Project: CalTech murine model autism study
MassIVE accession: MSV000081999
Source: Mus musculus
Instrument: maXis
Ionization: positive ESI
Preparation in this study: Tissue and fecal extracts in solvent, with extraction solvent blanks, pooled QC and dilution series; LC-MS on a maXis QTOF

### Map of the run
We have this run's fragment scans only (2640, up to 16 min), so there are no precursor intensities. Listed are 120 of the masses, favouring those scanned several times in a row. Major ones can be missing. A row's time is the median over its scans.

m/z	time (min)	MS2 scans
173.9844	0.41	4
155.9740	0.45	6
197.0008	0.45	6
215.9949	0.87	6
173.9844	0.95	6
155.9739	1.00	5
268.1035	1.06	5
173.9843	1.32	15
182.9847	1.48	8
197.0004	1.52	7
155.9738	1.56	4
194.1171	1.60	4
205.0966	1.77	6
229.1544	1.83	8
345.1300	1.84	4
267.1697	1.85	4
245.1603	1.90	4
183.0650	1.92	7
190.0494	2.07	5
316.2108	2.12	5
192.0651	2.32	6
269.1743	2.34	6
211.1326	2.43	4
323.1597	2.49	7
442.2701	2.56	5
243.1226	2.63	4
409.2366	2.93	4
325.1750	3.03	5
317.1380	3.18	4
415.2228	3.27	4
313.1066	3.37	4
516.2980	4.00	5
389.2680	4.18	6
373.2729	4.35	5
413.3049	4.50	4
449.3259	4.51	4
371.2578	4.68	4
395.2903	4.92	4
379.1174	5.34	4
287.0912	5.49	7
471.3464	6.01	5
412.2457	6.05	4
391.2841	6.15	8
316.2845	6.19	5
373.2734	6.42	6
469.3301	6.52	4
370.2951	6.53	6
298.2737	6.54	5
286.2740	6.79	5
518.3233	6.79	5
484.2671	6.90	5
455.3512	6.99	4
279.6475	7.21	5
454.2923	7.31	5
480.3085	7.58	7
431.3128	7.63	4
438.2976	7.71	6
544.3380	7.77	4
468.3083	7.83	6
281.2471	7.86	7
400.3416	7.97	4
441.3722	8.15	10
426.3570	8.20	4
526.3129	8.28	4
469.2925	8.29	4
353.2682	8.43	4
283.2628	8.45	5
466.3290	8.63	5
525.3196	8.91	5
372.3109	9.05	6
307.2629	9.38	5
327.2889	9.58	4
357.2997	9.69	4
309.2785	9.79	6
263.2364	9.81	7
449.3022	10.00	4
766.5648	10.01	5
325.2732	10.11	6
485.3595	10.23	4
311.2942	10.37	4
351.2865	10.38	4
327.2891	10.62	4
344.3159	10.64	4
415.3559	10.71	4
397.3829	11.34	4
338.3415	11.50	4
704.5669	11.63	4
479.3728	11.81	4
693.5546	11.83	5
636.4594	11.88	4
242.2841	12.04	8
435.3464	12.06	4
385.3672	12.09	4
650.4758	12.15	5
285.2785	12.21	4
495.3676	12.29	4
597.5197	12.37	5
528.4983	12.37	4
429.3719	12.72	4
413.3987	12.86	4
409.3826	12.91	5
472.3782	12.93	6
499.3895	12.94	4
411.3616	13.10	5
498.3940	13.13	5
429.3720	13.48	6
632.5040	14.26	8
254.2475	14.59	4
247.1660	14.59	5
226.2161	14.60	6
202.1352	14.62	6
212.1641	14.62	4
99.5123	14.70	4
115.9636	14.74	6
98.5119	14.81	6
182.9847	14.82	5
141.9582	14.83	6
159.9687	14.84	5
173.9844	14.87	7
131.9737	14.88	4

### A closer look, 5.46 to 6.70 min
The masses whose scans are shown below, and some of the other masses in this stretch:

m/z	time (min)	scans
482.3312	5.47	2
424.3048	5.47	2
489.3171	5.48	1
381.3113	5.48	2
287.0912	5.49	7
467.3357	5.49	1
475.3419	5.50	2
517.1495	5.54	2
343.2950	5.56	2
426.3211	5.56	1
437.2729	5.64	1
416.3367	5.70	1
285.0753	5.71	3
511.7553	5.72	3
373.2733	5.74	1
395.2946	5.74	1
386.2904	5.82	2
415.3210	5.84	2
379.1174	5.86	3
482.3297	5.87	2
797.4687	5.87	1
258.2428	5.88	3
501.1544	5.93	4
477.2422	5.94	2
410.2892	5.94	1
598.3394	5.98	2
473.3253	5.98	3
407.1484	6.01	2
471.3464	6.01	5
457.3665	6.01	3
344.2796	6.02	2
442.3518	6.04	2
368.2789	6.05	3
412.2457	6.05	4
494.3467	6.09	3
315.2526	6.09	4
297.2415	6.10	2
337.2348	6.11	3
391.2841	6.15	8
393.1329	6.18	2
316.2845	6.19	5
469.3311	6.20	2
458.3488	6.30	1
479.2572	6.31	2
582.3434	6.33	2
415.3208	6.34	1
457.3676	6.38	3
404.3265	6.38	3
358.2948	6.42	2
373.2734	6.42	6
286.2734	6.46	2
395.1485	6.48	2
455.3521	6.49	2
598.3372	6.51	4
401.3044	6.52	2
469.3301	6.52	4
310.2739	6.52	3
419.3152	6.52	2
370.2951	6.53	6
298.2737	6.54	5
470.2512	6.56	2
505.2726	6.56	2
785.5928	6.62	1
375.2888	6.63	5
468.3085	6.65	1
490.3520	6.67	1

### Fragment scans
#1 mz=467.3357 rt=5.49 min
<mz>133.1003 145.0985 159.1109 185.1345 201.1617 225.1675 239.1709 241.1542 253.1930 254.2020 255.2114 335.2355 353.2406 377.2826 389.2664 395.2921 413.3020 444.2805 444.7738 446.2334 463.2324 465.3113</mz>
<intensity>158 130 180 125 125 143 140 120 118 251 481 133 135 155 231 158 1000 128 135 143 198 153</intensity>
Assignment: Tentatively CC(CCC(O)C(C)C(=O)O)C1CCC2C3C(O)CC4CC(O)CCC4(C)C3CC(O)C12C or a related isomer (C27H46O6, [M+H]+). Some main peaks are unassigned, so the spectrum may be mixed.

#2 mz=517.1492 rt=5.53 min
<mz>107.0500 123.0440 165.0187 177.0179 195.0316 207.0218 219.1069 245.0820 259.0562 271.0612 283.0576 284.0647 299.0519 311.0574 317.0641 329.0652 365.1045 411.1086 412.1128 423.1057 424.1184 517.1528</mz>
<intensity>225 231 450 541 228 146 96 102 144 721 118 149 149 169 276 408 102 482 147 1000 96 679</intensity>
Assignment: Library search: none. No confident formula. Fragments with one fitting formula: 123.0440 C7H7O2+.

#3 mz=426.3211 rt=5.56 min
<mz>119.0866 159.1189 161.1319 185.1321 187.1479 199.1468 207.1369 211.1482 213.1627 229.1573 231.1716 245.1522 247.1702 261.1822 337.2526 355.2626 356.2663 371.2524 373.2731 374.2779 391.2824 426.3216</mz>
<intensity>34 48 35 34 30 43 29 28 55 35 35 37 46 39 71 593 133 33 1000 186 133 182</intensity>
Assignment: C24H40O5, [M+NH4]+: cholic acid or an isomer (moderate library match). C1(C(C)CCC(=O)O)CCC2C3C(O)CC4CC(O)CCC4(C)C3CC(O)C12C. Class: Lipids and lipid-like molecules / Steroids and steroid derivatives.
Peak formulas, by exact mass:
426.3216 = C24H44NO5+ (precursor)
391.2824 = C24H39O4+ (loss of H2O + NH3)
373.2731 = C24H37O3+ (loss of 2 H2O + NH3)
355.2626 = C24H35O2+
337.2526 = C24H33O+
213.1627 = C16H21+
199.1468 = C15H19+
185.1321 = C14H17+
161.1319 = C12H17+

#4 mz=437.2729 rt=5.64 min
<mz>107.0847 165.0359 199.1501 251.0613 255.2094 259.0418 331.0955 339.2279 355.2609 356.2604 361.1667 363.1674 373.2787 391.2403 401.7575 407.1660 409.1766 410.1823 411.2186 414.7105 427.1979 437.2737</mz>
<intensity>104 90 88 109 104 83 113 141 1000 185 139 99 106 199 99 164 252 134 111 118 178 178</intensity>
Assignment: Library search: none. No confident formula. Fragments with one fitting formula: 107.0847 C8H11+.

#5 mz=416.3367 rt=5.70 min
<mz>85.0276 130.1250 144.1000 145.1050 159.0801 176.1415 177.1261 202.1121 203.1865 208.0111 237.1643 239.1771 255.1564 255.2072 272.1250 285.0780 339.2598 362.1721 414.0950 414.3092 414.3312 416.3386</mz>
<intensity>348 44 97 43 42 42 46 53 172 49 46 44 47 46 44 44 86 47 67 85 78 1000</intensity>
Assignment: acylcarnitine; CAR 16:0;O; C23H45NO5; [M+H]+. The places of the oxygens and of any double bond are not determined.
Peak formulas, by exact mass:
416.3386 = C23H46NO5+ (precursor)
177.1261 = C12H17O+
159.0801 = C11H11O+
85.0276 = C4H5O2+

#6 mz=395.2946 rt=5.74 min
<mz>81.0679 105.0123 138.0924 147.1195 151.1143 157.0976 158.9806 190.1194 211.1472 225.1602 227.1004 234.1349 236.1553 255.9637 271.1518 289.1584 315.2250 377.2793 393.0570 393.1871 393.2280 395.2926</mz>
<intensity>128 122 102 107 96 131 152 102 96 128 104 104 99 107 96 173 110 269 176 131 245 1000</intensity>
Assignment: Best ion formula, uncertain: C27H39O2+. A better scan would help confirm this. Some main peaks are unassigned, so the spectrum may be mixed.

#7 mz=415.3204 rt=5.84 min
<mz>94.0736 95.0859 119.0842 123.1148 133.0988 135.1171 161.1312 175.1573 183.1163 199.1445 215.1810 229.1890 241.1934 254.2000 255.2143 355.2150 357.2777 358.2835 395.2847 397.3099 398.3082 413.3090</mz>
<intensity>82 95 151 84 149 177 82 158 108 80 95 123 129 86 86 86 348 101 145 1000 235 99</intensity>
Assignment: The ion is C27H43O3+.
Peak formulas, by exact mass:
397.3099 = C27H41O2+ (loss of H2O)
357.2777 = C24H37O2+ (loss of C3H6O)
241.1934 = C18H25+
183.1163 = C14H15+
161.1312 = C12H17+
135.1171 = C10H15+
119.0842 = C9H11+
95.0859 = C7H11+

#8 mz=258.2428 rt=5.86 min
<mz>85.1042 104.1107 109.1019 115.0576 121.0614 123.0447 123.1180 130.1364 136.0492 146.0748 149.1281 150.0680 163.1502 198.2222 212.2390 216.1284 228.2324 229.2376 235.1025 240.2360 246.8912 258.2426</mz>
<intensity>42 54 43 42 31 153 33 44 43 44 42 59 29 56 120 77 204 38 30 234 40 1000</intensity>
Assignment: The ion is C15H32NO2+.

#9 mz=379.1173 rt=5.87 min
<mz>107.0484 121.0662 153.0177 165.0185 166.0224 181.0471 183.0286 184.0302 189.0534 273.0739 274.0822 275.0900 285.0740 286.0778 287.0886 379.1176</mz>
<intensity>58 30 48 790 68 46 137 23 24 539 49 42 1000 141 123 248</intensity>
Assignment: C22H19O6+; most likely C22H18O6 as [M+H]+. No structure assigned. Class: Diarylheptanoids.
Peak formulas, by exact mass:
379.1176 = C22H19O6+ (precursor)
285.0740 = C16H13O5+ (loss of C6H6O)
275.0900 = C15H15O5+
273.0739 = C15H13O5+
183.0286 = C8H7O5+
165.0185 = C8H5O4+
153.0177 = C7H5O4+
107.0484 = C7H7O+
Candidates for C22H18O6 [M+H]+, with the chance of each:
Phelligrin A, O=C1CC(c2ccc(O)cc2)Oc2cc(O)c(Cc3ccccc3O)c(O)c21 (0.07)
O=C1CC(c2ccc(O)cc2)Oc2c(Cc3ccccc3O)c(O)cc(O)c21 (in silico) (0.04)
other (0.89)

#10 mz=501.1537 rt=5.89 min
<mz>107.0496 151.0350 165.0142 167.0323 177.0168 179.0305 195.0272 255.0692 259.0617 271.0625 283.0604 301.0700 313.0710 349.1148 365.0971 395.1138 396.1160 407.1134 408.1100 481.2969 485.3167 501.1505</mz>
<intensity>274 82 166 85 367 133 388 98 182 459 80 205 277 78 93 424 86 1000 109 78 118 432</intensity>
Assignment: Best ion formula, uncertain: C29H25O8+.

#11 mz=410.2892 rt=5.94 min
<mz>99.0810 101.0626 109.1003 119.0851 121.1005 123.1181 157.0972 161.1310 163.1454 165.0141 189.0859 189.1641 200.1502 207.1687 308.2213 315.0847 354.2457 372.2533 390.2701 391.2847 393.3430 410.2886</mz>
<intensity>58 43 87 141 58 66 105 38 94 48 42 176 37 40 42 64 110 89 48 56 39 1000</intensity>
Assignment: Best ion formula, uncertain: C23H40NO5+.

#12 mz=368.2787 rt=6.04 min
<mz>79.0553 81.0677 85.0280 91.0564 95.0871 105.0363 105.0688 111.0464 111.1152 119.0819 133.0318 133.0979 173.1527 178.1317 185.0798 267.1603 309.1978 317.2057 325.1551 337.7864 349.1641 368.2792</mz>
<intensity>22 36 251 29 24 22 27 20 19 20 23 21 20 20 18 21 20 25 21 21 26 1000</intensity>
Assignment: The ion is C21H38NO4+. Class: Fatty Acyls.
Peak formulas, by exact mass:
368.2792 = C21H38NO4+ (precursor)
185.0798 = C9H13O4+
173.1527 = C10H21O2+
105.0688 = C8H9+
85.0280 = C4H5O2+

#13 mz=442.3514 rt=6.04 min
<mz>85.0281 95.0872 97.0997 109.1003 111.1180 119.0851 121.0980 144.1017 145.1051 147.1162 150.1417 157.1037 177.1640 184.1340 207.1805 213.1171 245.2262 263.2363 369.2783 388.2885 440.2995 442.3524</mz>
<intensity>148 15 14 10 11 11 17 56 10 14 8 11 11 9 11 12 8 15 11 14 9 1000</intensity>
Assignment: CAR 18:1;O, C25H47NO5, [M+H]+; acylcarnitine by its class-specific fragments. Only the carbons, unsaturation and extra oxygens of the chain are known.
Peak formulas, by exact mass:
442.3524 = C25H48NO5+ (precursor)
263.2363 = C18H31O+
177.1640 = C13H21+
147.1162 = C11H15+
144.1017 = C7H14NO2+
119.0851 = C9H11+
109.1003 = C8H13+
85.0281 = C4H5O2+

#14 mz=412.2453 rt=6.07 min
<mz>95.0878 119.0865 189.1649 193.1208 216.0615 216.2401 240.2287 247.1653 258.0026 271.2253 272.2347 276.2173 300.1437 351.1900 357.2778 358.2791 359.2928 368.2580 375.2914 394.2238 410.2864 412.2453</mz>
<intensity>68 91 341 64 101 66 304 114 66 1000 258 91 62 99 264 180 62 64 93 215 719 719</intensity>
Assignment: Fragments are those of a lysophosphatidylethanolamine. Mass fits LPE 13:0, C18H38NO7P, as [M+H]+. The spectrum gives chain length, not branching or attachment site.
Peak formulas, by exact mass:
412.2453 = C18H39NO7P+ (precursor)
271.2253 = C16H31O3+
216.0615 = C5H15NO6P+
193.1208 = C12H17O2+

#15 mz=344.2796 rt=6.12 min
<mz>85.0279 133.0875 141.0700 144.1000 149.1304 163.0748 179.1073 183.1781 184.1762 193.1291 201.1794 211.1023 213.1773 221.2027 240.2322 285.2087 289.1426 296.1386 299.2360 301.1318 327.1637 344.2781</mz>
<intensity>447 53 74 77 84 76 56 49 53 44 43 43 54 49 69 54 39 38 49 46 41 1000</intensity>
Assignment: Best ion formula, uncertain: C19H38NO4+. Class: Fatty Acyls.
Peak formulas, by exact mass:
344.2781 = C19H38NO4+ (precursor)
240.2322 = C15H30NO+
163.0748 = C10H11O2+
141.0700 = C11H9+
85.0279 = C4H5O2+

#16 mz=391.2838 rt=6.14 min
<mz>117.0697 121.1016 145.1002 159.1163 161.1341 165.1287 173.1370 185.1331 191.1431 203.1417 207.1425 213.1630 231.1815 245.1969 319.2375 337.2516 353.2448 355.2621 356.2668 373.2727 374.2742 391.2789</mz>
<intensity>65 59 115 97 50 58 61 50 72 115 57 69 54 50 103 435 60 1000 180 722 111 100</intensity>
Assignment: Level 3: C24H38O4 | [M+H]+ | 3a,7k-chenodeoxy-cholic-acid or isomer | CC(CCC(=O)O)C1CCC2C3C(=O)CC4CC(O)CCC4(C)C3CCC12C. (Lipids and lipid-like molecules / Steroids and steroid derivatives).
Peak formulas, by exact mass:
391.2789 = C24H39O4+ (precursor)
373.2727 = C24H37O3+ (loss of H2O)
355.2621 = C24H35O2+ (loss of 2 H2O)
337.2516 = C24H33O+ (loss of 3 H2O)
213.1630 = C16H21+
191.1431 = C13H19O+
159.1163 = C12H15+

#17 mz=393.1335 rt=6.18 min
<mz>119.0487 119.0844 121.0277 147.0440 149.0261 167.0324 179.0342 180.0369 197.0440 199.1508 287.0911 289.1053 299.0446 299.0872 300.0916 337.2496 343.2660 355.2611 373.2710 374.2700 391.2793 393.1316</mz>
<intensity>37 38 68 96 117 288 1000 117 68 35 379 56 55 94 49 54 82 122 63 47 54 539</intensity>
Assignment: C23H21O6+; most likely C23H20O6 as [M+H]+. No structure assigned. Class: Diarylheptanoids.
Peak formulas, by exact mass:
393.1316 = C23H21O6+ (precursor)
289.1053 = C16H17O5+
287.0911 = C16H15O5+
197.0440 = C9H9O5+
179.0342 = C9H7O4+
167.0324 = C8H7O4+
147.0440 = C9H7O2+
121.0277 = C7H5O2+
Candidates for C23H20O6 [M+H]+, with the chance of each:
COc1cc(O)c(Cc2ccccc2O)c(O)c1C(=O)C=Cc1ccc(O)cc1 (0.38)
COc1cc(O)c(Cc2cccc(O)c2O)c(O)c1C(=O)C=Cc1ccccc1 (0.18)
COc1cc(O)c(Cc2c(O)cccc2O)c(O)c1C(=O)C=Cc1ccccc1 (0.04)
Methylphelligrin B, COc1cc(O)c2c(c1Cc1ccccc1O)OC(c1ccc(O)cc1)CC2=O (0.03)
other (0.37)

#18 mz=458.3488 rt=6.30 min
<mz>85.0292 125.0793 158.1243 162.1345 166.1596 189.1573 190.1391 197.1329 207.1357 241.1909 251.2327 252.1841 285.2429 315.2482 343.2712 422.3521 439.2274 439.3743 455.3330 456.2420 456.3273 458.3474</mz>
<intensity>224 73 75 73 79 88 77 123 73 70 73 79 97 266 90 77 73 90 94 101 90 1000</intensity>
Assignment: Best ion formula, uncertain: C25H48NO6+. A better scan would help confirm this.

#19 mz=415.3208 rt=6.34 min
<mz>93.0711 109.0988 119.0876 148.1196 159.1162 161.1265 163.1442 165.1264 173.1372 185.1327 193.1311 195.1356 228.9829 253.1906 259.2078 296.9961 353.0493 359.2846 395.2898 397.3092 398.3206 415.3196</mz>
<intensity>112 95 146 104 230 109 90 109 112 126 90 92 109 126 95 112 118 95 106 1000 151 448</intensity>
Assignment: The ion is C27H43O3+.
Peak formulas, by exact mass:
415.3196 = C27H43O3+ (precursor)
397.3092 = C27H41O2+ (loss of H2O)
185.1327 = C14H17+
165.1264 = C11H17O+
159.1162 = C12H15+

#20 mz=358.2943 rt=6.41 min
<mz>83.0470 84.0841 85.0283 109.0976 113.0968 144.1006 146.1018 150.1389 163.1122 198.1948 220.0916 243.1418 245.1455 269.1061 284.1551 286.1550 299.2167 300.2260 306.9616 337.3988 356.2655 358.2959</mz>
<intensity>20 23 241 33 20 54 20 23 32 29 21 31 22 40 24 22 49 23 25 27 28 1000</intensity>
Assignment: Best ion formula, uncertain: C20H40NO4+.

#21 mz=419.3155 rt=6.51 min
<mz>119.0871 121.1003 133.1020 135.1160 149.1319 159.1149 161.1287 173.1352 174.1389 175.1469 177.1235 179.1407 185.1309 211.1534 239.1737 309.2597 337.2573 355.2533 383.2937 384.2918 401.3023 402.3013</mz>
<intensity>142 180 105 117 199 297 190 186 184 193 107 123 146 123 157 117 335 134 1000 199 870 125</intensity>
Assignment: The ion is C26H43O4+. Another ion of the same compound would help confirm this.
Peak formulas, by exact mass:
401.3023 = C26H41O3+ (loss of H2O)
383.2937 = C26H39O2+ (loss of 2 H2O)
185.1309 = C14H17+
175.1469 = C13H19+
174.1389 = C13H18+•
149.1319 = C11H17+
135.1160 = C10H15+
121.1003 = C9H13+

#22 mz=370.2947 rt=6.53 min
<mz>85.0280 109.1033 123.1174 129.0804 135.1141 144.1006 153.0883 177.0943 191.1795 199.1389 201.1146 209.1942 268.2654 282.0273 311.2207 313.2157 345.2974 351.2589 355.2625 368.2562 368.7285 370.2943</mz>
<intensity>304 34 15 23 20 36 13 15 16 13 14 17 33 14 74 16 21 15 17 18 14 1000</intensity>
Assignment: CAR 14:1, C21H39NO4, [M+H]+; acylcarnitine by its class-specific fragments.
Peak formulas, by exact mass:
370.2943 = C21H40NO4+ (precursor)
311.2207 = C18H31O4+ (loss of C3H9N)
191.1795 = C14H23+
144.1006 = C7H14NO2+
85.0280 = C4H5O2+

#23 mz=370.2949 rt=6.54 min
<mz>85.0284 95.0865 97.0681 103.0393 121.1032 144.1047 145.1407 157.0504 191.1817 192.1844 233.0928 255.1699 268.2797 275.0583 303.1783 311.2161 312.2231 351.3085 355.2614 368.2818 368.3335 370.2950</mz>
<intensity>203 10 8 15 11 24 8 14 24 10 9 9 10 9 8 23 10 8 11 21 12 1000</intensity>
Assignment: The ion is C21H40NO4+.
Peak formulas, by exact mass:
370.2950 = C21H40NO4+ (precursor)
103.0393 = C4H7O3+
85.0284 = C4H5O2+

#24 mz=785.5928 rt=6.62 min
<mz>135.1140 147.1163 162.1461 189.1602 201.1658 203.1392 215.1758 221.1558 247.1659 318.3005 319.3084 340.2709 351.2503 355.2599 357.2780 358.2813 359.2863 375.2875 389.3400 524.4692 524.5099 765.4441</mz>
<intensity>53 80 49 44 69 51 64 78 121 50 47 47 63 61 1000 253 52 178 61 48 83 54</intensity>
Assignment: The ion is C48H81O8+.
Peak formulas, by exact mass:
389.3400 = C26H45O2+
375.2875 = C24H39O3+
357.2780 = C24H37O2+
147.1163 = C11H15+

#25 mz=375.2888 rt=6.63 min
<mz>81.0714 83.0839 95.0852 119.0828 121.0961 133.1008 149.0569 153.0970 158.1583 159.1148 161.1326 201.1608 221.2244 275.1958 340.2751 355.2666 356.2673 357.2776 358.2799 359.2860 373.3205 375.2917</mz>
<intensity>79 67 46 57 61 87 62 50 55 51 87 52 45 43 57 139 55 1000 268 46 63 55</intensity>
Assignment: The ion is C24H39O3+.
Peak formulas, by exact mass:
375.2917 = C24H39O3+ (precursor)
357.2776 = C24H37O2+ (loss of H2O)
161.1326 = C12H17+
133.1008 = C10H13+
95.0852 = C7H11+

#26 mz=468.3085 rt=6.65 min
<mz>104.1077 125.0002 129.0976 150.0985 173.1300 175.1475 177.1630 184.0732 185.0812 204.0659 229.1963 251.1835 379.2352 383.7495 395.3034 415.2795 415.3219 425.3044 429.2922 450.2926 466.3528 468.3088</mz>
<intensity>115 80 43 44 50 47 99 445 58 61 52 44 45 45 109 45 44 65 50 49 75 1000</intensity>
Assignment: LPC 14:0, C22H46NO7P, [M+H]+; lysophosphatidylcholine by its class-specific fragments.
Peak formulas, by exact mass:
468.3088 = C22H47NO7P+ (precursor)
415.2795 = C19H44O7P+ (loss of C3H3N)
184.0732 = C5H15NO4P+
177.1630 = C13H21+
175.1475 = C13H19+
125.0002 = C2H6O4P+

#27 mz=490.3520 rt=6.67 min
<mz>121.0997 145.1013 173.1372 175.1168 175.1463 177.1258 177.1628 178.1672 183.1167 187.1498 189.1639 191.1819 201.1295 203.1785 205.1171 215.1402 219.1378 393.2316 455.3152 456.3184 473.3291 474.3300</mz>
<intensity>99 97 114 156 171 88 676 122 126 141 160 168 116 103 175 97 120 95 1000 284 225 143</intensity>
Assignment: The ion is C29H48NO5+.
Peak formulas, by exact mass:
455.3152 = C29H43O4+ (loss of H2O + NH3)
219.1378 = C14H19O2+
203.1785 = C15H23+
189.1639 = C14H21+
183.1167 = C14H15+
177.1628 = C13H21+
177.1258 = C12H17O+
145.1013 = C11H13+

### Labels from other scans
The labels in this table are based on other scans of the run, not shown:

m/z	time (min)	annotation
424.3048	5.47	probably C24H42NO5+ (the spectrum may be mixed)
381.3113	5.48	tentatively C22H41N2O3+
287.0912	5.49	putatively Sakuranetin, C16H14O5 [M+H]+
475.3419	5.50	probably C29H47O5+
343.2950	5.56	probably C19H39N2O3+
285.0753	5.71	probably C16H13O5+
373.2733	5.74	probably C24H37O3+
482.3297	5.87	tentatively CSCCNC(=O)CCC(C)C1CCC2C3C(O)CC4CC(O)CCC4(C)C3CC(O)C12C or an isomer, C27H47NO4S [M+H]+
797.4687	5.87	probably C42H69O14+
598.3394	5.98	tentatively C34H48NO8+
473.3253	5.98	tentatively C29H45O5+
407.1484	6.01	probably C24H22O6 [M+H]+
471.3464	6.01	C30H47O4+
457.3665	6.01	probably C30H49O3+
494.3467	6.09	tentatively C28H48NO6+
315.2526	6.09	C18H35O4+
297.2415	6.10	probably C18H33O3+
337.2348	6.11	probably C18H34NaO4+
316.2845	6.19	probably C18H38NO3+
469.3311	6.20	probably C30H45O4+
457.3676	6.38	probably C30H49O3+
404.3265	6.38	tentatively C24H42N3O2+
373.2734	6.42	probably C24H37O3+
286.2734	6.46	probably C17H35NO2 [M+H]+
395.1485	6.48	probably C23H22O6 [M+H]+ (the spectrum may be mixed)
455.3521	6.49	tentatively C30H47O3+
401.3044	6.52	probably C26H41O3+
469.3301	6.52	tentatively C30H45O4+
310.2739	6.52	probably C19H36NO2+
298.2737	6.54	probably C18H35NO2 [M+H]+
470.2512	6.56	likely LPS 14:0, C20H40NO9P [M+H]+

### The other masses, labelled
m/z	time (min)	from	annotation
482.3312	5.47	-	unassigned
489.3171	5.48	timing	probably [M+Na]+ of the molecule that gives 467.3357 (C27H46O6)
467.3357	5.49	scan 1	tentatively CC(CCC(O)C(C)C(=O)O)C1CCC2C3C(O)CC4CC(O)CCC4(C)C3CC(O)C12C or an isomer, C27H46O6 [M+H]+ (the spectrum may be mixed)
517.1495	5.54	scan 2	unassigned
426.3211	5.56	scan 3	tentatively cholic acid or an isomer, C24H40O5 [M+NH4]+
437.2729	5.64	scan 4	unassigned
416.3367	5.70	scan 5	CAR 16:0;O, C23H45NO5 [M+H]+
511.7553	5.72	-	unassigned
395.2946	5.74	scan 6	tentatively C27H39O2+ (the spectrum may be mixed)
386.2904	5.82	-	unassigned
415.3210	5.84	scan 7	C27H43O3+
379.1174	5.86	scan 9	probably C22H18O6 [M+H]+
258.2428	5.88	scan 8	probably C15H32NO2+
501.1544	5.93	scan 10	tentatively C29H25O8+
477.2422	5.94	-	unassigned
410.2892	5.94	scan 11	tentatively C23H40NO5+
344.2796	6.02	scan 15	tentatively C19H38NO4+
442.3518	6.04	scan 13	CAR 18:1;O, C25H47NO5 [M+H]+
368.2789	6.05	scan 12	C21H38NO4+
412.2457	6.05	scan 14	LPE 13:0, C18H38NO7P [M+H]+
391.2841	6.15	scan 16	tentatively 3a,7k-chenodeoxy-cholic-acid or an isomer, C24H38O4 [M+H]+
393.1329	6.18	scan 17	probably C23H20O6 [M+H]+
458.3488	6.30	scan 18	tentatively C25H48NO6+
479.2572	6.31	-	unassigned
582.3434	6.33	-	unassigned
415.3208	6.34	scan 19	C27H43O3+
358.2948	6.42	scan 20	tentatively C20H40NO4+
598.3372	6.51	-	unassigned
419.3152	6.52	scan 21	probably C26H43O4+
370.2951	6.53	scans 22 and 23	CAR 14:1, C21H39NO4 [M+H]+
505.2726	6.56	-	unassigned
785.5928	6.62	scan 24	C48H81O8+
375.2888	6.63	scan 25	C24H39O3+
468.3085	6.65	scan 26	LPC 14:0, C22H46NO7P [M+H]+
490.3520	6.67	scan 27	C29H48NO5+

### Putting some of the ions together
- At 5.49 min, 2 masses probably come from one molecule, tentatively CC(CCC(O)C(C)C(=O)O)C1CCC2C3C(O)CC4CC(O)CCC4(C)C3CC(O)C12C or an isomer (C27H46O6): 467.3357 [M+H]+ and 489.3171 [M+Na]+.